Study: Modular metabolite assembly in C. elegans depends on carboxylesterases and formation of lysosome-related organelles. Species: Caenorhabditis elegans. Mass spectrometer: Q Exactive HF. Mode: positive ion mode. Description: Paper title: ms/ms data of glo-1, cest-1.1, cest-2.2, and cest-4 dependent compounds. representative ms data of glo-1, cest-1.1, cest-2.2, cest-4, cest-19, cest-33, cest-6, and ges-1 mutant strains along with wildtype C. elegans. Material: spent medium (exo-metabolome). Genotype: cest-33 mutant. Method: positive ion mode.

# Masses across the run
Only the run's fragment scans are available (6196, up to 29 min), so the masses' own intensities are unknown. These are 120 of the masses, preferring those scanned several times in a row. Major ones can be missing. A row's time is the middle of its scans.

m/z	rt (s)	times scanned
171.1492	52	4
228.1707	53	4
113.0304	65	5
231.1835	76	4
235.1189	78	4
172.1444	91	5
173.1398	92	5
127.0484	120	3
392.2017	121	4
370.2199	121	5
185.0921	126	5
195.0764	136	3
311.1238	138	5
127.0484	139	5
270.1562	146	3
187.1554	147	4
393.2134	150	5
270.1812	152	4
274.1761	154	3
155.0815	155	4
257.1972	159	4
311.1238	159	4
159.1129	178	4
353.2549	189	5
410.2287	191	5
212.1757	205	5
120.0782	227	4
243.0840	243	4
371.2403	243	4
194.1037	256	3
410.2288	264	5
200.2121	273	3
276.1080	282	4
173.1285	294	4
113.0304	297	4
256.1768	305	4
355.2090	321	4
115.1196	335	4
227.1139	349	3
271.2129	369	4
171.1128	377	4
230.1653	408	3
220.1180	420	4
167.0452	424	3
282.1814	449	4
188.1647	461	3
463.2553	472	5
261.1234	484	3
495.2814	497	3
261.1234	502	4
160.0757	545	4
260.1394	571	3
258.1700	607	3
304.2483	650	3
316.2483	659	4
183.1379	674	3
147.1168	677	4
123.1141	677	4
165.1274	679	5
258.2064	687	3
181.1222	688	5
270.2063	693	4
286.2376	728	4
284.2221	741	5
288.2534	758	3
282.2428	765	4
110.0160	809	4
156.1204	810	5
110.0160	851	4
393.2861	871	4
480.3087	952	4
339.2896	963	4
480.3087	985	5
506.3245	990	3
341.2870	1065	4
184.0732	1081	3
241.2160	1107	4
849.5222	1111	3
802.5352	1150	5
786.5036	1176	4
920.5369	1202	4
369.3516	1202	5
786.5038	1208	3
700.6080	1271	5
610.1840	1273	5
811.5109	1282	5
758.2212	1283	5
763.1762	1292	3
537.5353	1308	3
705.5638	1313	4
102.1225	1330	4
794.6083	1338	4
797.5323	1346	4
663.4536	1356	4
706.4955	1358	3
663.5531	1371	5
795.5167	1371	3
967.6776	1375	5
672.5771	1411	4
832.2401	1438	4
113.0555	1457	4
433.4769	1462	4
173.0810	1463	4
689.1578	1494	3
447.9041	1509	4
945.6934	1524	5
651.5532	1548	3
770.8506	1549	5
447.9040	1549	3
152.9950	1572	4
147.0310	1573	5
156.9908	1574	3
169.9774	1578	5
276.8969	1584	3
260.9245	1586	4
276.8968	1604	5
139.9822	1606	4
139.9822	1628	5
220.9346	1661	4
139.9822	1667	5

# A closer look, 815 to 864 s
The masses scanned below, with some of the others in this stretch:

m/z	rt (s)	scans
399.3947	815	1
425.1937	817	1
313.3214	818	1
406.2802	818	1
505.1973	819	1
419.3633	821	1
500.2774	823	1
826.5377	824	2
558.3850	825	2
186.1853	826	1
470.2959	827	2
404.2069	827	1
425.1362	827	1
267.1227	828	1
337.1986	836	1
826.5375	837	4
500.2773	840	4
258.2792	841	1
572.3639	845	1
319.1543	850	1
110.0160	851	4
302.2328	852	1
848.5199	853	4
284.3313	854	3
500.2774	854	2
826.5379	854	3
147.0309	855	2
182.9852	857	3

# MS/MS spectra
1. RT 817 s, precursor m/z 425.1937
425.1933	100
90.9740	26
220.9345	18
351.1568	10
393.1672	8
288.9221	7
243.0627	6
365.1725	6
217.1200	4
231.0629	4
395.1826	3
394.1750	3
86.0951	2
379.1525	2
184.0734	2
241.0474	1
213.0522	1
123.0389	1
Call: Mass differences fit CH2O to 395.1826, CH4O to 393.1672. No formula scored well. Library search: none.

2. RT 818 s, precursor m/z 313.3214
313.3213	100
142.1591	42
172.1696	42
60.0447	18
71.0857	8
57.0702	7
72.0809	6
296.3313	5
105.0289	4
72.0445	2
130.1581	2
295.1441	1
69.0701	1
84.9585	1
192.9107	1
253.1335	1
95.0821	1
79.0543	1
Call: Likely formula C19H40N2O ([M+H]+, ion C19H41N2O+). (p = 0.93). Class: Carboxylic acids and derivatives.
Chance of each structure for C19H40N2O [M+H]+: 0.10 CCCCCCCCNCCC(=O)NCCCCCCCC (in silico); 0.90 none of these
Peak formulas, by exact mass: 313.3213: precursor; 172.1696: C10H22NO+; 142.1591: C9H20N+; 130.1581: C8H20N+; 72.0809: C4H10N+; 72.0445: C3H6NO+; 71.0857: C5H11+; 60.0447: C2H6NO+; 57.0702: C4H9+

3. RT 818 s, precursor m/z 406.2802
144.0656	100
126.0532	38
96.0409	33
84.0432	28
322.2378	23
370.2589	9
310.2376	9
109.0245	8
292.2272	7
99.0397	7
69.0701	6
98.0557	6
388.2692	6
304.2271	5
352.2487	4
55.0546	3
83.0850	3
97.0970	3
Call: Likely formula C20H39NO7 ([M+H]+, ion C20H40NO7+). (p = 0.97).
Chance of each structure for C20H39NO7 [M+H]+: 0.12 CCCCCCCCCCCC(O)CC(=O)NC(C=O)C(O)C(O)C(O)CO; 0.06 CCCCCCCCCCCC(O)CC(=O)NC1C(O)OC(CO)C(O)C1O (in silico); 0.04 CCCCCCCCCCCCC(O)C(=O)NC(C=O)C(O)C(O)C(O)CO; 0.78 none of these
Peak formulas, by exact mass: 144.0656: C6H10NO3+; 84.0432: C4H6NO+; 69.0701: C5H9+

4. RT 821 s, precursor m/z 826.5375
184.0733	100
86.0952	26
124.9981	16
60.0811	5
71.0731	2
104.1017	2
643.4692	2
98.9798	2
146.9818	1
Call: phosphatidylcholine; PC 40:10; C48H76NO8P; [M+H]+. Only the total of carbons and double bonds is known.
Peak formulas, by exact mass: 184.0733: C5H15NO4P+; 86.0952: C5H12N+; 60.0811: C3H10N+

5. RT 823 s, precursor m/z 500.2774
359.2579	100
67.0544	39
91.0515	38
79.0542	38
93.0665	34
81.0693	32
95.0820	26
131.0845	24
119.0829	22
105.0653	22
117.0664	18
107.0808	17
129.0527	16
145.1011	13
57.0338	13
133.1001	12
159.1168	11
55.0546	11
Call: LPE 20:5, C25H42NO7P, [M+H]+; lysophosphatidylethanolamine by its class-specific fragments.
Peak formulas, by exact mass: 359.2579: C23H35O3+; 159.1168: C12H15+; 145.1011: C11H13+; 133.1001: C10H13+; 131.0845: C10H11+; 81.0693: C6H9+; 79.0542: C6H7+; 67.0544: C5H7+; 57.0338: C3H5O+; 55.0546: C4H7+

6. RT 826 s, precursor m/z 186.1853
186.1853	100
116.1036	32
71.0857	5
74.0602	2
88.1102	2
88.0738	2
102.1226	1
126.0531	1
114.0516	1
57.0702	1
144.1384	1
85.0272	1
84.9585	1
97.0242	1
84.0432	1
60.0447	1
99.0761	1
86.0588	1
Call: Ion formula C11H24NO+; adduct and structure open.

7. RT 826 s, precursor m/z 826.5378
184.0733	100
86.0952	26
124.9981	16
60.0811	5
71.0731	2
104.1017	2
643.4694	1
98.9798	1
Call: PC 40:10, C48H76NO8P, [M+H]+; phosphatidylcholine by its class-specific fragments. Sum composition; the individual chains are not resolved.
Peak formulas, by exact mass: 184.0733: C5H15NO4P+; 86.0952: C5H12N+; 60.0811: C3H10N+

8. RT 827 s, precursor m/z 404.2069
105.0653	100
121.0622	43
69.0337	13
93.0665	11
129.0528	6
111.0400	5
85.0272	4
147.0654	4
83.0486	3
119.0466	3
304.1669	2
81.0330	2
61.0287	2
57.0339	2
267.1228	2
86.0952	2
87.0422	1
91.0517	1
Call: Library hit: Prazobind; C23H27N5O3; [M+H-H2O]+; COc1cc2nc(N3CCN(C(=O)C4=CC5C=CC4CC5)CC3)nc(N)c2cc1OC.
Peak formulas, by exact mass: 147.0654: C7H7N4+; 121.0622: C6H7N3+•; 105.0653: C3H9N2O2+; 69.0337: C4H5O+

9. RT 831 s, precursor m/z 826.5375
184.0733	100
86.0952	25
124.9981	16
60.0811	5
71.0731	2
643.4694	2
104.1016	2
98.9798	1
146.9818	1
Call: phosphatidylcholine; PC 40:10; C48H76NO8P; [M+H]+.
Peak formulas, by exact mass: 184.0733: C5H15NO4P+; 86.0952: C5H12N+; 60.0811: C3H10N+

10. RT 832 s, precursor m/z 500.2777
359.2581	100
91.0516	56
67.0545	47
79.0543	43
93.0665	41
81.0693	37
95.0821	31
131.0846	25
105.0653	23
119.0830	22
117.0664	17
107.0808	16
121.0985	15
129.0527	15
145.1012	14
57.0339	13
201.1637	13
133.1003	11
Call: Level 3: LPE 20:5 | C25H42NO7P | [M+H]+.
Peak formulas, by exact mass: 201.1637: C15H21+; 145.1012: C11H13+; 133.1003: C10H13+; 131.0846: C10H11+; 81.0693: C6H9+; 79.0543: C6H7+; 67.0545: C5H7+; 57.0339: C3H5O+

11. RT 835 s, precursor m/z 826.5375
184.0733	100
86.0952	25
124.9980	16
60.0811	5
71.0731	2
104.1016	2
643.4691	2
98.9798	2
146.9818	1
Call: [M+H]+ of PC 40:10, C48H76NO8P (rule-based lipid annotation).
Peak formulas, by exact mass: 184.0733: C5H15NO4P+; 86.0952: C5H12N+; 60.0811: C3H10N+

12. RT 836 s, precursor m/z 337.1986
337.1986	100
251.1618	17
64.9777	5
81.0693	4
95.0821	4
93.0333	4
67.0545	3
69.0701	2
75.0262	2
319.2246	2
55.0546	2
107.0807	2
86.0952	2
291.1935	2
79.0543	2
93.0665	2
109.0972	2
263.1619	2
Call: Small ions: 107.0807 C3H11N2O2+, 93.0333 C6H5O+, 81.0693 C6H9+, 79.0543 C6H7+, 69.0701 C5H9+, 67.0545 C5H7+. Candidate ion formulas, none certain: C15H25N6O3+, score 0.44. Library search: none.

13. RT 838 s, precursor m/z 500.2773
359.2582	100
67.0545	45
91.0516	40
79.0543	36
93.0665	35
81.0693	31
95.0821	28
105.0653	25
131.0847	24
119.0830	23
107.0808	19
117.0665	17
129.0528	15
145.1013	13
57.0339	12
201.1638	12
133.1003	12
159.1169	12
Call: [M+H]+ of LPE 20:5, C25H42NO7P (rule-based lipid annotation). Double-bond position and branching are not determined.
Peak formulas, by exact mass: 201.1638: C15H21+; 159.1169: C12H15+; 145.1013: C11H13+; 133.1003: C10H13+; 131.0847: C10H11+; 81.0693: C6H9+; 79.0543: C6H7+; 67.0545: C5H7+; 57.0339: C3H5O+

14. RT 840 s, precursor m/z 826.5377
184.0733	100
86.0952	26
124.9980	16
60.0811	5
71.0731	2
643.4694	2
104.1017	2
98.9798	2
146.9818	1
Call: Fragments are those of a phosphatidylcholine. Mass fits PC 40:10, C48H76NO8P, as [M+H]+. Sum composition; the individual chains are not resolved.
Peak formulas, by exact mass: 184.0733: C5H15NO4P+; 86.0952: C5H12N+; 60.0811: C3H10N+

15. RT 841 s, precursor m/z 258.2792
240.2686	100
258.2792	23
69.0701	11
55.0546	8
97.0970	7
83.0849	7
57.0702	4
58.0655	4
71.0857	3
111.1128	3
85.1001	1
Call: Likely formula C16H35NO ([M+H]+, ion C16H36NO+). (p = 0.98).
Chance of each structure for C16H35NO [M+H]+: 0.22 1-aminohexadecan-2-ol, CCCCCCCCCCCCCCC(O)CN; 0.03 CCCCCCCCCCCCC(O)CCCN (in silico); 0.75 none of these
Peak formulas, by exact mass: 258.2792: precursor; 240.2686: C16H34N+ (loss of H2O); 83.0849: C6H11+; 69.0701: C5H9+; 57.0702: C4H9+; 55.0546: C4H7+

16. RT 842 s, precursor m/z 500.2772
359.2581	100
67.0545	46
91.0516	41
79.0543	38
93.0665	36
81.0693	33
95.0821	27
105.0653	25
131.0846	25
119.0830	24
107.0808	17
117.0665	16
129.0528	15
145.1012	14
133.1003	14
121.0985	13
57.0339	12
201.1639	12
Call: [M+H]+ of LPE 20:5, C25H42NO7P (rule-based lipid annotation).
Peak formulas, by exact mass: 201.1639: C15H21+; 145.1012: C11H13+; 133.1003: C10H13+; 131.0846: C10H11+; 81.0693: C6H9+; 79.0543: C6H7+; 67.0545: C5H7+; 57.0339: C3H5O+

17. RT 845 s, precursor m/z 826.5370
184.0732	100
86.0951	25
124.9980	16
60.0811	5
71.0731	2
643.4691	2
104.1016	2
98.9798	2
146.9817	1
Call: phosphatidylcholine; PC 40:10; C48H76NO8P; [M+H]+. Only the total of carbons and double bonds is known.
Peak formulas, by exact mass: 184.0732: C5H15NO4P+; 86.0951: C5H12N+; 60.0811: C3H10N+

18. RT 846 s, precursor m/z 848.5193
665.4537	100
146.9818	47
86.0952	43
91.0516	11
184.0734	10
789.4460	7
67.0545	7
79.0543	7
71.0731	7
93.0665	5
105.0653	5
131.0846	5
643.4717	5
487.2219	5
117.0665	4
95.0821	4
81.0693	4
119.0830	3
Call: Likely formula C48H76NO8P ([M+Na]+, ion C48H76NNaO8P+). (p = 0.96). Class: Glycerophospholipids.
Peak formulas, by exact mass: 789.4460: C45H67NaO8P+ (loss of C3H9N); 487.2219: C27H36O6P+; 146.9818: C2H5NaO4P+; 131.0846: C10H11+; 86.0952: C5H12N+; 79.0543: C6H7+; 67.0545: C5H7+

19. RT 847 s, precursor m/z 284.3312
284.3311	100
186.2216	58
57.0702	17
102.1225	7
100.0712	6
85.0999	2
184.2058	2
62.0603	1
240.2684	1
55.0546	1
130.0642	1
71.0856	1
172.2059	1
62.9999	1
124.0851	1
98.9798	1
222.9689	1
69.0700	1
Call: Ion formula C19H42N+; adduct and structure open. (p = 1.00). Class: Organonitrogen compounds.
Peak formulas, by exact mass: 284.3311: precursor; 186.2216: C12H28N+ (loss of C7H14); 85.0999: C6H13+; 57.0702: C4H9+

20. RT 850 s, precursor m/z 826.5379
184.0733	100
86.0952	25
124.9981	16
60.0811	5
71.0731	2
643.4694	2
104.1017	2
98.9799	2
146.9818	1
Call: PC 40:10, C48H76NO8P, [M+H]+; phosphatidylcholine by its class-specific fragments. Sum composition; the individual chains are not resolved.
Peak formulas, by exact mass: 184.0733: C5H15NO4P+; 86.0952: C5H12N+; 60.0811: C3H10N+

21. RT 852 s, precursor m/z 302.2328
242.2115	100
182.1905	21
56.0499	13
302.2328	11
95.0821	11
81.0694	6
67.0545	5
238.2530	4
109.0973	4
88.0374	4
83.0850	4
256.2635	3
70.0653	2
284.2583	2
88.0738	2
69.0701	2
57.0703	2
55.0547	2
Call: Likely formula C16H31NO4 ([M+H]+, ion C16H32NO4+). (p = 0.99). Class: Carboxylic acids and derivatives.
Peak formulas, by exact mass: 302.2328: precursor; 242.2115: C14H28NO2+ (loss of C2H4O2); 182.1905: C12H24N+; 81.0694: C6H9+; 67.0545: C5H7+; 56.0499: C3H6N+

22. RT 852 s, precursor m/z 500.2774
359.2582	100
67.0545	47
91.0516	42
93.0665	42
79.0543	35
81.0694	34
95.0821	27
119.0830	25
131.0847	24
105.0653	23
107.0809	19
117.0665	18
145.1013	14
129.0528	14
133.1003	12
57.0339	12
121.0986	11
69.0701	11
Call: Ion formula C25H43NO7P+; adduct and structure open. (p = 1.00). Class: Glycerophospholipids.
Peak formulas, by exact mass: 145.1013: C11H13+; 133.1003: C10H13+; 131.0847: C10H11+; 81.0694: C6H9+; 79.0543: C6H7+; 69.0701: C5H9+; 67.0545: C5H7+; 57.0339: C3H5O+

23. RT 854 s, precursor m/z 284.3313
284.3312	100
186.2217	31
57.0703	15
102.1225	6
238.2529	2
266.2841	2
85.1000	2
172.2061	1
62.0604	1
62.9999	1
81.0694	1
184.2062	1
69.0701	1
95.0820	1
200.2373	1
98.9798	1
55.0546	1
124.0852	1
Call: Ion formula C19H42N+; adduct and structure open. (p = 1.00). Class: Organonitrogen compounds.
Peak formulas, by exact mass: 284.3312: precursor; 186.2217: C12H28N+ (loss of C7H14); 85.1000: C6H13+; 57.0703: C4H9+

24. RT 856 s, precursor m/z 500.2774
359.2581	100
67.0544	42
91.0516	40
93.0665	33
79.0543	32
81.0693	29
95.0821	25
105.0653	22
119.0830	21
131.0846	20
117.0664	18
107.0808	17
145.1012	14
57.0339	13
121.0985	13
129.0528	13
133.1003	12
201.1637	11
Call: Lipid: LPE 20:5 (C25H42NO7P, [M+H]+).
Peak formulas, by exact mass: 201.1637: C15H21+; 145.1012: C11H13+; 133.1003: C10H13+; 131.0846: C10H11+; 81.0693: C6H9+; 79.0543: C6H7+; 67.0544: C5H7+; 57.0339: C3H5O+

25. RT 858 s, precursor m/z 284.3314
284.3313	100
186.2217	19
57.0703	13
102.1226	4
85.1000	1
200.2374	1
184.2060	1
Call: Ion formula C19H42N+; adduct and structure open. (p = 1.00). Class: Organonitrogen compounds.
Peak formulas, by exact mass: 284.3313: precursor; 200.2374: C13H30N+ (loss of C6H12); 186.2217: C12H28N+ (loss of C7H14); 85.1000: C6H13+; 57.0703: C4H9+

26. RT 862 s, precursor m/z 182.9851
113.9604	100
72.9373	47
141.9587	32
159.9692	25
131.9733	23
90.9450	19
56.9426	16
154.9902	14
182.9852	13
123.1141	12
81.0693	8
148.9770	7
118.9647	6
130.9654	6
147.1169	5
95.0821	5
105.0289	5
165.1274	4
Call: Reads as inorganic or metal-containing ion. (p = 0.80)

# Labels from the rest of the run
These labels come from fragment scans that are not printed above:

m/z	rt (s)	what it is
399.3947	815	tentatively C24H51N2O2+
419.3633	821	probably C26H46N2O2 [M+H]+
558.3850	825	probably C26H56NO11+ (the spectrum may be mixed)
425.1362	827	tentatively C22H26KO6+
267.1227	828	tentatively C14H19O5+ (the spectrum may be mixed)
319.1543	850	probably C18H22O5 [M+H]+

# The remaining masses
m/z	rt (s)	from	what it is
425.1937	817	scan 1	unlabelled
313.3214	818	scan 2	probably C19H40N2O [M+H]+
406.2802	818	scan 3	probably C20H39NO7 [M+H]+
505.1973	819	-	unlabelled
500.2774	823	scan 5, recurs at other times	LPE 20:5, C25H42NO7P [M+H]+ (perhaps background, or a peak's tail)
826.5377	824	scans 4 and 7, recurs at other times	PC 40:10, C48H76NO8P [M+H]+ (perhaps background, or a peak's tail)
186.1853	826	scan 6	probably C11H24NO+
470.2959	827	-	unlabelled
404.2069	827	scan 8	putatively Prazobind, C23H27N5O3 [M+H-H2O]+
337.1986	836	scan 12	unlabelled
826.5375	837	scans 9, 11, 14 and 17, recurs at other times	PC 40:10, C48H76NO8P [M+H]+ (perhaps background, or a peak's tail)
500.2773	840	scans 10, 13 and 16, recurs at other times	LPE 20:5, C25H42NO7P [M+H]+ (perhaps background, or a peak's tail)
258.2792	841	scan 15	probably C16H35NO [M+H]+
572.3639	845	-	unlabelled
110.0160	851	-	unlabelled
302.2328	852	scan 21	probably C16H31NO4 [M+H]+
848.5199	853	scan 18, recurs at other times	probably C48H76NO8P [M+Na]+ (perhaps background, or a peak's tail)
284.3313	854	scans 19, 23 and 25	C19H42N+
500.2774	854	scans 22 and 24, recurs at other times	LPE 20:5, C25H42NO7P [M+H]+ (perhaps background, or a peak's tail)
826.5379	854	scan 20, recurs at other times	PC 40:10, C48H76NO8P [M+H]+ (perhaps background, or a peak's tail)
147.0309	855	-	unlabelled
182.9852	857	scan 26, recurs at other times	probably an inorganic or metal-containing ion (perhaps background, or a peak's tail)